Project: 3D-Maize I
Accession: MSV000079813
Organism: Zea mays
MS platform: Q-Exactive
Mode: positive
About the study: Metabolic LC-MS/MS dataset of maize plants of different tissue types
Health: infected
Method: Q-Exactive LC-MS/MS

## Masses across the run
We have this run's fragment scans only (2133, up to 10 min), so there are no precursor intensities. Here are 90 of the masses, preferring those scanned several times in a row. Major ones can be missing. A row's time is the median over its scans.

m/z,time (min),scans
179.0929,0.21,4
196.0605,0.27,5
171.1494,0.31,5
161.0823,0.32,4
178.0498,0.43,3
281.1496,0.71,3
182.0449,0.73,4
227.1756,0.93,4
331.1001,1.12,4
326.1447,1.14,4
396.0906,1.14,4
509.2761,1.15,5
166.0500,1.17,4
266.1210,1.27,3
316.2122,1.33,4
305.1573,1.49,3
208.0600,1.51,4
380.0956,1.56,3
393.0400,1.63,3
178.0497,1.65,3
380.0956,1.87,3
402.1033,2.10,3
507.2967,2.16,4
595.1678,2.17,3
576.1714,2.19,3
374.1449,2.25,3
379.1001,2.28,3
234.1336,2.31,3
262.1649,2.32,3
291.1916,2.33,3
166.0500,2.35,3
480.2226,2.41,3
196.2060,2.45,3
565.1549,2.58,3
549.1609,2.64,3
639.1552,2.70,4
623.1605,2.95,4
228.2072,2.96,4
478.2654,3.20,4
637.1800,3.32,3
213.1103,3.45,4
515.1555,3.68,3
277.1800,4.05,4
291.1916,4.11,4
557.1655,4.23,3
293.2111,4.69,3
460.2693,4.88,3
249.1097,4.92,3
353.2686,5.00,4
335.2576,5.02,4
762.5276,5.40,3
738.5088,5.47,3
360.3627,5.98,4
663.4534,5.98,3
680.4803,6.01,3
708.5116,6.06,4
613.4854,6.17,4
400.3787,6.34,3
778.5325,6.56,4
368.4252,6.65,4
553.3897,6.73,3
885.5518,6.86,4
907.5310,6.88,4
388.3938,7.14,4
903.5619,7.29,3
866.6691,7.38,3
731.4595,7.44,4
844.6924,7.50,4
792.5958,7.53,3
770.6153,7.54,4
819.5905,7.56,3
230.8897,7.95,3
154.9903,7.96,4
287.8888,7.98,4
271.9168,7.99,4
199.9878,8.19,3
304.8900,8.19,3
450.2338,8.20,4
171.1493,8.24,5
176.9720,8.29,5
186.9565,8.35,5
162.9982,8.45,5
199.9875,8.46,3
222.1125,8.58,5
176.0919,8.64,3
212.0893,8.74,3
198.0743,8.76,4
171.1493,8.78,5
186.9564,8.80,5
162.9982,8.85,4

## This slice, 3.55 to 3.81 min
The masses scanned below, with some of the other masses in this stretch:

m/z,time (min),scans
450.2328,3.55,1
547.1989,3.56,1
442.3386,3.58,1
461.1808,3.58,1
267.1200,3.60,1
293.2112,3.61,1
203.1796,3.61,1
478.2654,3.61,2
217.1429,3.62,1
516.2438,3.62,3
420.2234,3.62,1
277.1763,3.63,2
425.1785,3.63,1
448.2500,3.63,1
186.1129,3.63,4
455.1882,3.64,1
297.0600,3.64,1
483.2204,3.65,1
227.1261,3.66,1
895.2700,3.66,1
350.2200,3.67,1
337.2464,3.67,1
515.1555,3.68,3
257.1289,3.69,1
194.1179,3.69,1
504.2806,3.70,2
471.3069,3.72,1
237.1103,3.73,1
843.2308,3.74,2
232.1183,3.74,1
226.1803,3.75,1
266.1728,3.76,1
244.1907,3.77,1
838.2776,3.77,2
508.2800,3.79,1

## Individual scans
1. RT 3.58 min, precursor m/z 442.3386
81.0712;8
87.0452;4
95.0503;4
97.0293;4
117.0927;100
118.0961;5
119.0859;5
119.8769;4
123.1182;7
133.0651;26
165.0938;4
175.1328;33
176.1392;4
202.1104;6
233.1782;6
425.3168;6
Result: Composition C21H48NO8+; not identified further. This scan alone may not settle the call. Some main peaks are unassigned, so the spectrum may be mixed.

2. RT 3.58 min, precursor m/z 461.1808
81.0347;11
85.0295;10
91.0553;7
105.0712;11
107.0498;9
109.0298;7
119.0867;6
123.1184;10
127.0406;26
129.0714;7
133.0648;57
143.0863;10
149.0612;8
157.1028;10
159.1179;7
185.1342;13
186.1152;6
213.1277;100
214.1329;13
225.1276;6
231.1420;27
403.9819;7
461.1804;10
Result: By mass alone: 159.1179 C12H15+, 143.0863 C11H11+, 107.0498 C7H7O+.

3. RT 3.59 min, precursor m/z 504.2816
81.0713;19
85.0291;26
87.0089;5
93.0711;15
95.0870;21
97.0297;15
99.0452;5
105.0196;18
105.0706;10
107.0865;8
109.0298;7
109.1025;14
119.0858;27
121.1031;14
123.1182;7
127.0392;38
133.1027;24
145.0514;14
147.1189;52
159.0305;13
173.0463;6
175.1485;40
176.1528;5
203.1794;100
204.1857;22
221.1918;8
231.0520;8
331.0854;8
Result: By mass alone: 127.0392 C6H7O3+, 119.0858 C9H11+, 107.0865 C8H11+, 105.0706 C8H9+, 85.0291 C4H5O2+.

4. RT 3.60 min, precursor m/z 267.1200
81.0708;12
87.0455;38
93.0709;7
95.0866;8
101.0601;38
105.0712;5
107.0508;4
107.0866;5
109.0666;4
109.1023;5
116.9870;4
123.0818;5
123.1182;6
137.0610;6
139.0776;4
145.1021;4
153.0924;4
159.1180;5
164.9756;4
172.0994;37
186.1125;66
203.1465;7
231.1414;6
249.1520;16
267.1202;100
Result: Tentative composition C12H20NaO5+. The call may need more than this one scan.

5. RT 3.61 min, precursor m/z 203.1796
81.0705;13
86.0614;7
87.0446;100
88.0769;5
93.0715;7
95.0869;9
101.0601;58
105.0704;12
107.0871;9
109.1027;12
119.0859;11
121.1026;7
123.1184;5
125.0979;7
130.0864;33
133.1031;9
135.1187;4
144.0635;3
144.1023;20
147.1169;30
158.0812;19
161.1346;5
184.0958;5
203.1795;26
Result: Composition C15H23+; not identified further. This scan alone may not settle the call. Some main peaks are unassigned, so the spectrum may be mixed.

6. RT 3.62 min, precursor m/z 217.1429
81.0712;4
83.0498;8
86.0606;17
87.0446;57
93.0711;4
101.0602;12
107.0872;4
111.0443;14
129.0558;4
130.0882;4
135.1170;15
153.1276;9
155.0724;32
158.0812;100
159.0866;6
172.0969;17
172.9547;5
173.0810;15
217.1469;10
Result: Tentative composition C11H21O4+. The call may need more than this one scan. Some main peaks are unassigned, so the spectrum may be mixed.

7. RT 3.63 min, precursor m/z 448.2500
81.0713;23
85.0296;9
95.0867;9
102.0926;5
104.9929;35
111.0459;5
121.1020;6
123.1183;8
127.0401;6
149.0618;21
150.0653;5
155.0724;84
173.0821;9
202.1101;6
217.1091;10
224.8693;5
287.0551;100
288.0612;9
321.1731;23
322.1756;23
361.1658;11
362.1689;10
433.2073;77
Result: By mass alone: 127.0401 C6H7O3+, 121.1020 C9H13+.

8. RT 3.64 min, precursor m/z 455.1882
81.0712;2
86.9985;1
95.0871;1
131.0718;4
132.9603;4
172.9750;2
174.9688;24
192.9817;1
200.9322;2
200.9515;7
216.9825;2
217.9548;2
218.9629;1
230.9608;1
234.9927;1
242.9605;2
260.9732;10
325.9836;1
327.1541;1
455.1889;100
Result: Tentative composition C20H32NaO10+. This ion alone may not settle the call.

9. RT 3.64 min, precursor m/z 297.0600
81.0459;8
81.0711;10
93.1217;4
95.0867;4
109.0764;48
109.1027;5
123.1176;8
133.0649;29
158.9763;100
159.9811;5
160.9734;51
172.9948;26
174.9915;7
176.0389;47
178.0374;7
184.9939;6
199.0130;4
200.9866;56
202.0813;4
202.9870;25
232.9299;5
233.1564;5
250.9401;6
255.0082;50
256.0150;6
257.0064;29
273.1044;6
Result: Not annotated.

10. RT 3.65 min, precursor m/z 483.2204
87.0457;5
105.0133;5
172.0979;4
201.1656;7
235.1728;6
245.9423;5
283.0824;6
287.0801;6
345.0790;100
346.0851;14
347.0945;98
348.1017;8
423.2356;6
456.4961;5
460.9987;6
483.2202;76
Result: [M+Na]+ of C22H36O10; a weak lead is C=CC(C)(CCC=C(C)C)OC1OC(COC(=O)CC(C)(O)CC(=O)O)C(O)C(O)C1O or something close to it. This ion alone may not settle the call.
Annotated peaks: 283.0824: C13H15O7+ | 345.0790: C12H18NaO10+ | 347.0945: C12H20NaO10+ | 483.2202: C22H36NaO10+ (precursor)

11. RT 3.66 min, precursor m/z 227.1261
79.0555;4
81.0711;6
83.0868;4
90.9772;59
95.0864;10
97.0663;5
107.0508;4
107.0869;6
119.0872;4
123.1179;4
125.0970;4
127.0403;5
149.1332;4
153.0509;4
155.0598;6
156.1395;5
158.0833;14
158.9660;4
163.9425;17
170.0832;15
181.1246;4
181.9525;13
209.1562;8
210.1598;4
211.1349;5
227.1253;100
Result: Tentative composition C10H20NaO4+. The call may need more than this one scan. Some main peaks are unassigned, so the spectrum may be mixed.

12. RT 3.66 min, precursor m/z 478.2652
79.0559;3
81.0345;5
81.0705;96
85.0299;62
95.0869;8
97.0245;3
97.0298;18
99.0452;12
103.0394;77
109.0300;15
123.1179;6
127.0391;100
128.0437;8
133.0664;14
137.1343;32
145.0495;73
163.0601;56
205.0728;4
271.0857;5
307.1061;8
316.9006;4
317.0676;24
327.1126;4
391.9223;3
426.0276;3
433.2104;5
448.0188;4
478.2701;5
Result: Comes out with scan 10, and the two masses fit one molecule, C22H36O10, as [M+Na]+ there and [M+NH4]+ here. The ion is then C22H40NO10+.
Annotated peaks: 81.0345: C5H5O+ | 81.0705: C6H9+ | 99.0452: C5H7O2+ | 103.0394: C4H7O3+ | 123.1179: C9H15+ | 127.0391: C6H7O3+ | 145.0495: C6H9O4+ | 163.0601: C6H11O5+ | 478.2701: C22H40NO10+ (precursor)

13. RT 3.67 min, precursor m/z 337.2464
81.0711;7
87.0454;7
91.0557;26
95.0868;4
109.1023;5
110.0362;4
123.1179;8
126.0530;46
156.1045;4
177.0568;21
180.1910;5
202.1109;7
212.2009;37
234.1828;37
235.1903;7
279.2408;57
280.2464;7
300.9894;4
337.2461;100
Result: Composition C17H34N2NaO3+; not identified further. This ion alone may not settle the call.
Annotated peaks: 81.0711: C6H9+ | 109.1023: C8H13+ | 123.1179: C9H15+ | 126.0530: C4H9NNaO2+ | 212.2009: C13H26NO+ | 234.1828: C13H25NNaO+ | 279.2408: C15H32N2NaO+ (loss of C2H2O2) | 337.2461: C17H34N2NaO3+ (precursor)

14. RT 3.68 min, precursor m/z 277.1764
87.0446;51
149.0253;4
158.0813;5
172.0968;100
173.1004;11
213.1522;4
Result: Tentative composition C12H25N2O5+.
Annotated peaks: 87.0446: C4H7O2+ | 158.0813: C7H12NO3+ | 172.0968: C8H14NO3+

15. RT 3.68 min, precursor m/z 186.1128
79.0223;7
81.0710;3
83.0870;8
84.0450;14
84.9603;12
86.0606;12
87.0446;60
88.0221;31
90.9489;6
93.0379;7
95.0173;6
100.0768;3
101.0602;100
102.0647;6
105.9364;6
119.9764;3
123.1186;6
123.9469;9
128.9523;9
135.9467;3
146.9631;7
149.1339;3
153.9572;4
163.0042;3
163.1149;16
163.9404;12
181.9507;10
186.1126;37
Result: Tentative composition C9H16NO3+.
Annotated peaks: 84.0450: C4H6NO+ | 86.0606: C4H8NO+ | 87.0446: C4H7O2+ (loss of C5H9NO) | 101.0602: C5H9O2+ (loss of C4H7NO) | 186.1126: C9H16NO3+ (precursor)

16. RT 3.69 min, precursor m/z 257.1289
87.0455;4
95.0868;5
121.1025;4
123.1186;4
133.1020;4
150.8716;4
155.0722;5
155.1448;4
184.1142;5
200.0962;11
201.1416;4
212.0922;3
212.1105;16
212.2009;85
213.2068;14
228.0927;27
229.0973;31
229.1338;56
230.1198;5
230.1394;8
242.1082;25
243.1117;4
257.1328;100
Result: Precursor loses CO to 229.1338, C2H4 to 229.0973.

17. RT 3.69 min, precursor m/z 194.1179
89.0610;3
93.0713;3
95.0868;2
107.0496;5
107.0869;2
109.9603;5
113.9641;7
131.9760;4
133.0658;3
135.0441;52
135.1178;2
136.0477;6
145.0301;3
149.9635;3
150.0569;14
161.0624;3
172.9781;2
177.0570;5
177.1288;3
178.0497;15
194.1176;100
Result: Tentative composition C11H16NO2+.
Annotated peaks: 107.0496: C7H7O+ (loss of C4H9NO) | 133.0658: C9H9O+ (loss of C2H7NO) | 135.0441: C8H7O2+ (loss of C3H9N) | 135.1178: C10H15+ (loss of CHNO2) | 194.1176: C11H16NO2+ (precursor)

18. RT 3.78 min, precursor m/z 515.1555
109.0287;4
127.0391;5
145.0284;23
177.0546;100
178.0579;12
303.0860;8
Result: Likely formula C26H26O11 ([M+H]+, ion C26H27O11+).
Annotated peaks: 127.0391: C6H7O3+ | 145.0284: C9H5O2+ | 177.0546: C10H9O3+ | 303.0860: C16H15O6+
Structure candidates for C26H28O12 [M+H-H2O]+, most likely first: COc1cc(C=CC(=O)OC2C(O)C(O)C(O)C(OC(=O)C=Cc3ccc(O)c(OC)c3)C2O)ccc1O 0.09 | COc1cc(C=CC(=O)OC2C(O)C(O)C(OC(=O)C=Cc3ccc(O)c(OC)c3)C(O)C2O)ccc1O 0.06 | other 0.85

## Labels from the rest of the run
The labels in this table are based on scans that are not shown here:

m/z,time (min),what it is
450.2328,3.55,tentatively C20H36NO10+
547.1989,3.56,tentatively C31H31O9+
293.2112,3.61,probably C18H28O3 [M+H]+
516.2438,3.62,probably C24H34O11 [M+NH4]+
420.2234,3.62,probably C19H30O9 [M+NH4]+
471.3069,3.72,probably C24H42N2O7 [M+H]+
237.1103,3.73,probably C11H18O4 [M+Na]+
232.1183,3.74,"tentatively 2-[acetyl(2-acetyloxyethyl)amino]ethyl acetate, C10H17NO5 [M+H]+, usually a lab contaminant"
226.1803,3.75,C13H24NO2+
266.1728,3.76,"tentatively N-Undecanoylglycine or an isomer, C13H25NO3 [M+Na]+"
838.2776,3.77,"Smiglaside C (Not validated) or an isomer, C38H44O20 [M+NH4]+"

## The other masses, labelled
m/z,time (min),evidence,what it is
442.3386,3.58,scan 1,probably C21H48NO8+ (the spectrum may be mixed)
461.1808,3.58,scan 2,unlabelled
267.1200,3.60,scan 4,tentatively C12H20NaO5+
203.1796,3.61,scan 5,probably C15H23+ (the spectrum may be mixed)
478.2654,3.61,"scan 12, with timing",probably [M+NH4]+ of the molecule that gives 483.2204 (C22H36O10)
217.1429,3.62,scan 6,tentatively C11H21O4+ (the spectrum may be mixed)
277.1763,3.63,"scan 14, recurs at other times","tentatively C12H25N2O5+ (perhaps background, or a peak's tail)"
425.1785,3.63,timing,probably [M+Na]+ of the molecule that gives 420.2234 (C19H30O9)
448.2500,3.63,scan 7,unlabelled
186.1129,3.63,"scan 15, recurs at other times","tentatively C9H16NO3+ (perhaps background, or a peak's tail)"
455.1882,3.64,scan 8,tentatively C20H32NaO10+
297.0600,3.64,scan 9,unlabelled
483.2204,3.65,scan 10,"tentatively C=CC(C)(CCC=C(C)C)OC1OC(COC(=O)CC(C)(O)CC(=O)O)C(O)C(O)C1O or an isomer, C22H36O10 [M+Na]+"
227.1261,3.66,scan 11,tentatively C10H20NaO4+ (the spectrum may be mixed)
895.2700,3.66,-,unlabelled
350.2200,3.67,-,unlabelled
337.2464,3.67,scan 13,probably C17H34N2NaO3+
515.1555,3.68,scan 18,probably C26H26O11 [M+H]+
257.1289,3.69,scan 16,unlabelled
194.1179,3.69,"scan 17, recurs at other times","tentatively C11H16NO2+ (perhaps background, or a peak's tail)"
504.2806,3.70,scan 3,unlabelled
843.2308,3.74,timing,probably [M+Na]+ of the molecule that gives 838.2776 (Smiglaside C (Not validated) or an isomer)
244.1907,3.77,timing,probably [M+H]+ of the molecule that gives 266.1728 (tentatively N-Undecanoylglycine or an isomer)
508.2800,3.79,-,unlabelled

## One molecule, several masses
- At 3.62 min, 2 masses probably come from one molecule, C19H30O9: 420.2234 [M+NH4]+ and 425.1785 [M+Na]+.
- At 3.65 min, 2 masses probably come from one molecule, tentatively C=CC(C)(CCC=C(C)C)OC1OC(COC(=O)CC(C)(O)CC(=O)O)C(O)C(O)C1O or an isomer (C22H36O10): 483.2204 [M+Na]+ and 478.2654 [M+NH4]+.
- At 3.76 min, 2 masses probably come from one molecule, tentatively N-Undecanoylglycine or an isomer (C13H25NO3): 266.1728 [M+Na]+ and 244.1907 [M+H]+.
- At 3.77 min, 2 masses probably come from one molecule, Smiglaside C (Not validated) or an isomer (C38H44O20): 838.2776 [M+NH4]+ and 843.2308 [M+Na]+.